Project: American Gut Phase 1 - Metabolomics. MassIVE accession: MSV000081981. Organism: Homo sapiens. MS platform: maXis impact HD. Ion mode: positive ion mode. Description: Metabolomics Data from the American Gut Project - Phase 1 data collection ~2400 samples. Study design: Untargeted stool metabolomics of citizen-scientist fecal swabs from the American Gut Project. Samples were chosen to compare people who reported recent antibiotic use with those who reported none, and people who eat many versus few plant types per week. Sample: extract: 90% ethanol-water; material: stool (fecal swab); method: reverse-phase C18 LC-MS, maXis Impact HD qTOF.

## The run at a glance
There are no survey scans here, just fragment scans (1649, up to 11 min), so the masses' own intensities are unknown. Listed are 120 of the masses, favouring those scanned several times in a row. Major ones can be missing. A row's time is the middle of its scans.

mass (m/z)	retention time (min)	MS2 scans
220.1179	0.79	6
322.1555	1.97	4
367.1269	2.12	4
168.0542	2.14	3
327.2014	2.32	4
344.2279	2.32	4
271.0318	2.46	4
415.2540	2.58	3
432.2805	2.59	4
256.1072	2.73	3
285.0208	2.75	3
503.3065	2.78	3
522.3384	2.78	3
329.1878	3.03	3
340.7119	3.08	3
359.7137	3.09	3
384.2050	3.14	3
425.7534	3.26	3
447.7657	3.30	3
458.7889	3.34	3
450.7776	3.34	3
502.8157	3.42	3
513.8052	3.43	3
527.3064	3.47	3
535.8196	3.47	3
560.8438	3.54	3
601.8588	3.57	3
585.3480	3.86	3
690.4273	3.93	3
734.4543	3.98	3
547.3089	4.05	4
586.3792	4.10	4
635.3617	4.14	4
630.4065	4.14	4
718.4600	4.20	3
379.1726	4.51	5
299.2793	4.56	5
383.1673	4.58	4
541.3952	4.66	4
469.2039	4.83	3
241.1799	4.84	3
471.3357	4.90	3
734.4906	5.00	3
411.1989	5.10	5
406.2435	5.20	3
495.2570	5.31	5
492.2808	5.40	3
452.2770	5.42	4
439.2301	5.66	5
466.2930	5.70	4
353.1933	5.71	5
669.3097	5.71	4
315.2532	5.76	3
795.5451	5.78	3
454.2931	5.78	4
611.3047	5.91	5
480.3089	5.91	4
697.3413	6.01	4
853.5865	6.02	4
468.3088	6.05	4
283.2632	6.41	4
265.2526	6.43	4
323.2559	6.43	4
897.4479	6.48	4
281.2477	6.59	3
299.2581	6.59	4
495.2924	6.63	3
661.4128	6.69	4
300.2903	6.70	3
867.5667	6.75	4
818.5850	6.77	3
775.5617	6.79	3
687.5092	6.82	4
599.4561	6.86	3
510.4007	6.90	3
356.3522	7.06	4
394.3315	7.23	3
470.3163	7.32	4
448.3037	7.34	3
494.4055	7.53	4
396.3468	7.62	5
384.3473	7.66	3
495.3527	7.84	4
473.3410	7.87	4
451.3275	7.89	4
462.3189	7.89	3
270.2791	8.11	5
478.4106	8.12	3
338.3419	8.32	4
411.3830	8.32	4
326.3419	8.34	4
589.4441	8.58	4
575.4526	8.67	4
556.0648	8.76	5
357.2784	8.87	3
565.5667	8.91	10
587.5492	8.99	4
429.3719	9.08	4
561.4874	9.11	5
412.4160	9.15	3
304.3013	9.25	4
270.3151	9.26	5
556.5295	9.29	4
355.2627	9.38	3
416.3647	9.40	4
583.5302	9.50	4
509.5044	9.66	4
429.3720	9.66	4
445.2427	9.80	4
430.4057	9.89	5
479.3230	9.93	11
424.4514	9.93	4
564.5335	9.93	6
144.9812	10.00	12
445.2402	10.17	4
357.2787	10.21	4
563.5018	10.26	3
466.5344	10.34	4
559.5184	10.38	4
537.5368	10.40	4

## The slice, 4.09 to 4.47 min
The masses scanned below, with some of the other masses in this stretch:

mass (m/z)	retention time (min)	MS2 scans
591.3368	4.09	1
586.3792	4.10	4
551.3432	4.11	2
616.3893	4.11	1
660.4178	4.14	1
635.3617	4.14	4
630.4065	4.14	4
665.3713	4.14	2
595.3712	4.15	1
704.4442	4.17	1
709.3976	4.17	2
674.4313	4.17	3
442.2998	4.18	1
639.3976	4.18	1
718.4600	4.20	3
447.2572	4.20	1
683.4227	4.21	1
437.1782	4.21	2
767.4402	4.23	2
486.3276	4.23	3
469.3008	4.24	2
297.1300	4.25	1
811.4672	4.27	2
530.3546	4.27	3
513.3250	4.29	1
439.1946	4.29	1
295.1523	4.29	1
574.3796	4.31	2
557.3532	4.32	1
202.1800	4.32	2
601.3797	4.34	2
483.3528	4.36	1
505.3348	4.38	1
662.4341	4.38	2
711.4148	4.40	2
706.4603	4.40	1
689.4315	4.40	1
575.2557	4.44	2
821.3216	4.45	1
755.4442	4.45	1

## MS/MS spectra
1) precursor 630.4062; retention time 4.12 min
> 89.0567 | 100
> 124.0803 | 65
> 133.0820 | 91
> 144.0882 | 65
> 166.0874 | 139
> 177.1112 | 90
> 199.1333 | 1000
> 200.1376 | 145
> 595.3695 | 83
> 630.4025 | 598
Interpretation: Ion C29H60NO13+, likely [M+NH4]+ of C29H56O13; structure open. A better scan would help confirm this.
Peaks: 630.4025: C29H60NO13+ (precursor); 595.3695: C29H55O12+; 199.1333: C11H19O3+; 177.1112: C8H17O4+

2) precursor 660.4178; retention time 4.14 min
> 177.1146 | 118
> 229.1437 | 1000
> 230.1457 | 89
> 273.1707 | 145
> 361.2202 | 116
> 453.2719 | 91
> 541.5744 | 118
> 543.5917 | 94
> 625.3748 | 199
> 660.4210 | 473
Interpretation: Ion C30H62NO14+, likely [M+NH4]+ of C30H58O14; structure open. A better scan would help confirm this.
Peaks: 660.4210: C30H62NO14+ (precursor); 625.3748: C30H57O13+; 361.2202: C18H33O7+; 273.1707: C14H25O5+; 229.1437: C12H21O4+; 177.1146: C11H15NO+•
Structure candidates for C30H58O14 [M+NH4]+, most likely first: O=C(CCCCCCCCC(=O)OCCOCCOCCOCCOCCO)OCCOCCOCCOCCOCCO (in silico), p=9%; O=C(O)CCCCCCCCC(=O)OCCOCCOCCOCCOCCOCCOCCOCCOCCOCCO (in silico), p=4%; none of these, p=87%

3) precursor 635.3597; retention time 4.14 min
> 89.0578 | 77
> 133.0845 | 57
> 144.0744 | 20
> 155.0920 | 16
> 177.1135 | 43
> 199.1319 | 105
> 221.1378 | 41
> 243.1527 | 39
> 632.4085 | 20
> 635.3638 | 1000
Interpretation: Comes out with scan 1, and together they fit one molecule, C29H56O13, as [M+NH4]+ there and [M+Na]+ here. So this ion is probably C29H56NaO13+.

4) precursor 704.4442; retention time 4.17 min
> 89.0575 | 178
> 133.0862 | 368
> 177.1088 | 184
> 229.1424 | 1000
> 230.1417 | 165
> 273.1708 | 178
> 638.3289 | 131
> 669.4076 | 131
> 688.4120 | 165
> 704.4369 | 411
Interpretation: Ion C32H66NO15+, likely [M+NH4]+ of C32H62O15; structure open. A better scan would help confirm this.
Peaks: 704.4369: C32H66NO15+ (precursor); 688.4120: C31H62NO15+; 669.4076: C32H61O14+; 273.1708: C14H25O5+; 229.1424: C12H21O4+; 133.0862: C6H13O3+
Structure candidates for C32H62O15 [M+NH4]+, most likely first: O=C(O)CCCCCCCCC(=O)OCCOCCOCCOCCOCCOCCOCCOCCOCCOCCOCCO (in silico), p=10%; O=C(CCCCCCCCC(=O)OCCOCCOCCOCCOCCOCCO)OCCOCCOCCOCCOCCO (in silico), p=3%; none of these, p=87%

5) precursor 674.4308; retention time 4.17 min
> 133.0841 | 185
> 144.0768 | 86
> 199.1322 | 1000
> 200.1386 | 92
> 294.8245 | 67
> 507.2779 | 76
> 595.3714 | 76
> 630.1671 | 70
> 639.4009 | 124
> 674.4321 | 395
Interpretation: Ion C31H64NO14+, likely [M+NH4]+ of C31H60O14; structure open. A better scan would help confirm this.
Peaks: 674.4321: C31H64NO14+ (precursor); 595.3714: C29H55O12+; 199.1322: C11H19O3+

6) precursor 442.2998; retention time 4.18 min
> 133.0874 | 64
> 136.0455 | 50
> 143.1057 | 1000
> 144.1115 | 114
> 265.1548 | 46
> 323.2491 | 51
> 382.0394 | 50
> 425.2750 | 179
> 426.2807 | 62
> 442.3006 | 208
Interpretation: [M+NH4]+ of C20H40O9; best candidate, uncertain: CCCCCC(=O)OCCOCCOCCOCCOCCOCCOCCO. A better scan would help confirm this.
Peaks: 442.3006: C20H44NO9+ (precursor); 425.2750: C20H41O9+; 143.1057: C8H15O2+
Structure candidates for C20H40O9 [M+NH4]+, most likely first: CCCCCC(=O)OCCOCCOCCOCCOCCOCCOCCO, p=62%; none of these, p=38%

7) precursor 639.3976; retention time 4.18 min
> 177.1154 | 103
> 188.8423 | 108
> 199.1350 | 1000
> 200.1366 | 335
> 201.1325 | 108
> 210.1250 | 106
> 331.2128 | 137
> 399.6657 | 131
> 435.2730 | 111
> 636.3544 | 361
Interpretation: Appears at about the same time as scan 5, and together they fit one molecule, C31H60O14, as [M+NH4]+ there and [M+H-H2O]+ here. Going by this scan only: Formula: undetermined. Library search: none.

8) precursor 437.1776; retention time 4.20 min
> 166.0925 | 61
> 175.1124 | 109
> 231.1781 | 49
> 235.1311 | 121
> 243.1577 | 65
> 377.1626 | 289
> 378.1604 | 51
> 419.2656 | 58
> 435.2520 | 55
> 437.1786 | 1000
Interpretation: Best ion formula, uncertain: C20H30NaO9+.

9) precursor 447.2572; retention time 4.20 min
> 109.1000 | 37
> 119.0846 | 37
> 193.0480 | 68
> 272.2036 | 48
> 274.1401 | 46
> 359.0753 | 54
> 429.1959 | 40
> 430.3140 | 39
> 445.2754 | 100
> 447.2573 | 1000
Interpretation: Elutes with scan 6, and the two masses fit one molecule, C20H40O9, as [M+NH4]+ there and [M+Na]+ here. The ion is then C20H40NaO9+.

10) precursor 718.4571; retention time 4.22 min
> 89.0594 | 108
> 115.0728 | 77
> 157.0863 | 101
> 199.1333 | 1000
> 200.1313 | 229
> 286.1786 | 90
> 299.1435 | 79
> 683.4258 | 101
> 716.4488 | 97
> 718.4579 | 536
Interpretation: Best ion formula, uncertain: C33H68NO15+. A better scan would help confirm this.
Peaks: 718.4579: C33H68NO15+ (precursor); 299.1435: C22H19O+; 286.1786: C18H24NO2+; 199.1333: C11H19O3+; 157.0863: C8H13O3+; 89.0594: C4H9O2+

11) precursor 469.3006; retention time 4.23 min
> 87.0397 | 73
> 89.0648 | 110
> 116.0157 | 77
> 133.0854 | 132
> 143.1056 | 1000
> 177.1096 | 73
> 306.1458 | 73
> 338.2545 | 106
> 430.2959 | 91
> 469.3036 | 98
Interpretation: Composition C22H45O10+; not identified further. A better scan would help confirm this.
Peaks: 469.3036: C22H45O10+ (precursor); 143.1056: C8H15O2+; 133.0854: C6H13O3+

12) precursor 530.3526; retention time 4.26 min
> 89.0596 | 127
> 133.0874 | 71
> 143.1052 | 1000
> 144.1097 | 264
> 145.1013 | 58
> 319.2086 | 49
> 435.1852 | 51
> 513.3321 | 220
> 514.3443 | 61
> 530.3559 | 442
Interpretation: Composition C24H52NO11+; not identified further. A better scan would help confirm this.

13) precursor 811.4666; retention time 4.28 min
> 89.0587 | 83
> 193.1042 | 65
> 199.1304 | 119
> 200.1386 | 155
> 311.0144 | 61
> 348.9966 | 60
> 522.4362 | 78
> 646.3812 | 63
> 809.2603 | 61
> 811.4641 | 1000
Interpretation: Low-mass fragments fit 89.0587 C4H9O2+. Often a marker: 89.0587 (polyethylene glycol unit); isomers are possible. Formula: undetermined. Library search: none.

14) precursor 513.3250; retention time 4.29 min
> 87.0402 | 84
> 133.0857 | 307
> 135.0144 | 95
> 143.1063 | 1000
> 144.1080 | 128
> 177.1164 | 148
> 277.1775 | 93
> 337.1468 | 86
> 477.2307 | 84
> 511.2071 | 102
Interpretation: [M+H]+ of C24H48O11; best candidate, uncertain: CCCCCC(=O)OCCOCCOCCOCCOCCOCCOCCOCCOCCO. A better scan would help confirm this.
Peaks: 143.1063: C8H15O2+; 133.0857: C6H13O3+
Structure candidates for C24H48O11 [M+H]+, most likely first: CCCCCC(=O)OCCOCCOCCOCCOCCOCCOCCOCCOCCO, p=56%; none of these, p=44%

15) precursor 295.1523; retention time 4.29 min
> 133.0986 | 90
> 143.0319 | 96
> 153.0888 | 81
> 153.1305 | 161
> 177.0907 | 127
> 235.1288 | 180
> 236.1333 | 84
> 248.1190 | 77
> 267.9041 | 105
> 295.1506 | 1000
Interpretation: Best ion formula, uncertain: C14H24NaO5+. A better scan would help confirm this.

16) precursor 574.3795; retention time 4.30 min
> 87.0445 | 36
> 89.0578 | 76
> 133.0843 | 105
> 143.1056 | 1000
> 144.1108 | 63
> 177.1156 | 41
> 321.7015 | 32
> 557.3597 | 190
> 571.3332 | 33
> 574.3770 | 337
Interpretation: Composition C26H56NO12+; not identified further. A better scan would help confirm this.
Peaks: 574.3770: C26H56NO12+ (precursor); 143.1056: C8H15O2+

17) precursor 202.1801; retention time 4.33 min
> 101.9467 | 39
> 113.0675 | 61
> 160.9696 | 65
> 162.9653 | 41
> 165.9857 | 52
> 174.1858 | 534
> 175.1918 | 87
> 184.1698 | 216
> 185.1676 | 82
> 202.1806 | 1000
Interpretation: Ion C11H24NO2+, likely [M+H]+ of C11H23NO2; structure open. A better scan would help confirm this.
Peaks: 202.1806: C11H24NO2+ (precursor); 184.1698: C11H22NO+; 174.1858: C10H24NO+

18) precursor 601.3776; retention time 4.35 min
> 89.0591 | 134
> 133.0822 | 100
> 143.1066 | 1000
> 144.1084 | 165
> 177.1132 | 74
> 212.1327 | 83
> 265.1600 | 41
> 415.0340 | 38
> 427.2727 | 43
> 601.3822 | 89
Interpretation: Best ion formula, uncertain: C28H57O13+. A better scan would help confirm this.
Peaks: 601.3822: C28H57O13+ (precursor); 143.1066: C8H15O2+; 89.0591: C4H9O2+

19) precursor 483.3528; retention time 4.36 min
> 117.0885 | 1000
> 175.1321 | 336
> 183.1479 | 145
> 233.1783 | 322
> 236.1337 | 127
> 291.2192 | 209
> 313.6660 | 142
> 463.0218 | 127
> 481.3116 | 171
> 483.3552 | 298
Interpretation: Composition C24H51O9+; not identified further. Much of the strong signal is not assigned to this ion.

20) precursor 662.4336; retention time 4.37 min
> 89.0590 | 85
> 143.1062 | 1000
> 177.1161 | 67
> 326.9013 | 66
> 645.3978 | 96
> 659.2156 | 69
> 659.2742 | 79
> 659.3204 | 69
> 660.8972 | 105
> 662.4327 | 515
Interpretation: Best ion formula, uncertain: C30H64NO14+. A better scan would help confirm this.
Peaks: 662.4327: C30H64NO14+ (precursor); 143.1062: C8H15O2+; 89.0590: C4H9O2+

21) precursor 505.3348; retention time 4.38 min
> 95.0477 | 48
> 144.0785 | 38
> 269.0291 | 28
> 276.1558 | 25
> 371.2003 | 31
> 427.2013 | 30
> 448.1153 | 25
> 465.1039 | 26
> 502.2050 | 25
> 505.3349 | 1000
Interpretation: Best ion formula, uncertain: C24H50NaO9+. Another ion of the same compound would help confirm this.

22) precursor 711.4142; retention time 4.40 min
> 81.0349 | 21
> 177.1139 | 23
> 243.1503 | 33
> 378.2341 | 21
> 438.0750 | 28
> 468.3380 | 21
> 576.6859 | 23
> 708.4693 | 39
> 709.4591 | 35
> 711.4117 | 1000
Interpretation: Best ion formula, uncertain: C32H64NaO15+. Another ion of the same compound would help confirm this.

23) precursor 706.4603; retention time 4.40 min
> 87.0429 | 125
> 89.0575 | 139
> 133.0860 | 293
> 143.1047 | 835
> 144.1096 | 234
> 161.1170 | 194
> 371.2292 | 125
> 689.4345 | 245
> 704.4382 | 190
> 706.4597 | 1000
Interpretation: Best ion formula, uncertain: C32H68NO15+. A better scan would help confirm this.

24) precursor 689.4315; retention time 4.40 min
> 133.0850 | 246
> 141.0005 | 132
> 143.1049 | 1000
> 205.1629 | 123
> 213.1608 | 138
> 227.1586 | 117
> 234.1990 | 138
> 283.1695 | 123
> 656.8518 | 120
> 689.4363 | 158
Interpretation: Best ion formula, uncertain: C32H65O15+. Another ion of the same compound would help confirm this. Much of the strong signal is not assigned to this ion.

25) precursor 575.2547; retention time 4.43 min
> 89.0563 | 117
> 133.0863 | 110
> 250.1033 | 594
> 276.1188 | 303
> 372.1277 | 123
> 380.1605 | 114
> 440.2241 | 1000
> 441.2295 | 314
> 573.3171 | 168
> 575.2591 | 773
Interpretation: Low-mass fragments fit 133.0863 C6H13O3+. Formula: undetermined. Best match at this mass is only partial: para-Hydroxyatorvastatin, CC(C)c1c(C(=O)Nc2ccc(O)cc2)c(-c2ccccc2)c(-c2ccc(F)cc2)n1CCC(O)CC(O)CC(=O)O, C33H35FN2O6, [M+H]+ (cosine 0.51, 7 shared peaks).

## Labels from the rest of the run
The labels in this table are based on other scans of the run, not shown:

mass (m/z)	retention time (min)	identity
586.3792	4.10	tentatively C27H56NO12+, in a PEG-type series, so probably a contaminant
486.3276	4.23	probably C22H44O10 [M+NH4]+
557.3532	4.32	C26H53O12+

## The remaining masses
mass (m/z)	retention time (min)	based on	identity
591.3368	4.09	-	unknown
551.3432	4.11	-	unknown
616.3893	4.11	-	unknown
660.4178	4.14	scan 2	probably C30H58O14 [M+NH4]+
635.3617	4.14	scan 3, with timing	probably [M+Na]+ of the molecule that gives 630.4065 (C29H56O13), in a PEG-type series, so probably a contaminant
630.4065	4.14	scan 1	probably C29H56O13 [M+NH4]+, in a PEG-type series, so probably a contaminant
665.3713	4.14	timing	probably [M+Na]+ of the molecule that gives 660.4178 (C30H58O14)
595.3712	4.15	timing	probably [M+H-H2O]+ of the molecule that gives 630.4065 (C29H56O13), in a PEG-type series, so probably a contaminant
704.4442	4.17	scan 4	probably C32H62O15 [M+NH4]+
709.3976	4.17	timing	probably [M+Na]+ of the molecule that gives 704.4442 (C32H62O15)
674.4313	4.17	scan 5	probably C31H60O14 [M+NH4]+, in a PEG-type series, so probably a contaminant
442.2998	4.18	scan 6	tentatively CCCCCC(=O)OCCOCCOCCOCCOCCOCCOCCO, C20H40O9 [M+NH4]+, usually a lab contaminant
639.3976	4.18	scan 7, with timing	probably [M+H-H2O]+ of the molecule that gives 674.4313 (C31H60O14), in a PEG-type series, so probably a contaminant
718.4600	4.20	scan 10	tentatively C33H68NO15+, in a PEG-type series, so probably a contaminant
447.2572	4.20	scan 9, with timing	probably [M+Na]+ of the molecule that gives 442.2998 (tentatively CCCCCC(=O)OCCOCCOCCOCCOCCOCCOCCO), usually a lab contaminant
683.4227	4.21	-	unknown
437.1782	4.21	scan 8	tentatively C20H30NaO9+
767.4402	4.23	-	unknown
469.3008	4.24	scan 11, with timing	probably [M+H]+ of the molecule that gives 486.3276 (C22H44O10)
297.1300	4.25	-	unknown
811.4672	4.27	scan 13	unknown
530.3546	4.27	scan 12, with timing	probably [M+NH4]+ of the molecule that gives 513.3250 (tentatively CCCCCC(=O)OCCOCCOCCOCCOCCOCCOCCOCCOCCO), usually a lab contaminant
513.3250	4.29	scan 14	tentatively CCCCCC(=O)OCCOCCOCCOCCOCCOCCOCCOCCOCCO, C24H48O11 [M+H]+, usually a lab contaminant
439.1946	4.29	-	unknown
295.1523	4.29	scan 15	tentatively C14H24NaO5+
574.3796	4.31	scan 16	probably C26H56NO12+
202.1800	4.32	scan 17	probably C11H23NO2 [M+H]+
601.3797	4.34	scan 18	tentatively C28H57O13+
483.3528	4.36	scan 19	probably C24H51O9+ (the spectrum may be mixed)
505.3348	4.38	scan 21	tentatively C24H50NaO9+
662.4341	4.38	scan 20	tentatively C30H64NO14+
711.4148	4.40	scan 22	tentatively C32H64NaO15+
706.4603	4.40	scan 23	tentatively C32H68NO15+
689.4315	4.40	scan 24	tentatively C32H65O15+ (the spectrum may be mixed)
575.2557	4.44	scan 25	unknown
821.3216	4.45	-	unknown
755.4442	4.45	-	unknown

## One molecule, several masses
- At 4.14 min, 2 masses probably come from one molecule, C30H58O14: 660.4178 [M+NH4]+ and 665.3713 [M+Na]+.
- At 4.14 min, 3 masses probably come from one molecule, C29H56O13, in a PEG-type series, so probably a contaminant: 630.4065 [M+NH4]+, 635.3617 [M+Na]+ and 595.3712 [M+H-H2O]+.
- At 4.17 min, 2 masses probably come from one molecule, C32H62O15: 704.4442 [M+NH4]+ and 709.3976 [M+Na]+.
- At 4.17 min, 2 masses probably come from one molecule, C31H60O14, in a PEG-type series, so probably a contaminant: 674.4313 [M+NH4]+ and 639.3976 [M+H-H2O]+.
- At 4.18 min, 2 masses probably come from one molecule, tentatively CCCCCC(=O)OCCOCCOCCOCCOCCOCCOCCO (C20H40O9), usually a lab contaminant: 442.2998 [M+NH4]+ and 447.2572 [M+Na]+.
- At 4.23 min, 2 masses probably come from one molecule, C22H44O10: 486.3276 [M+NH4]+ and 469.3008 [M+H]+.
- At 4.29 min, 2 masses probably come from one molecule, tentatively CCCCCC(=O)OCCOCCOCCOCCOCCOCCOCCOCCOCCO (C24H48O11), usually a lab contaminant: 513.3250 [M+H]+ and 530.3546 [M+NH4]+.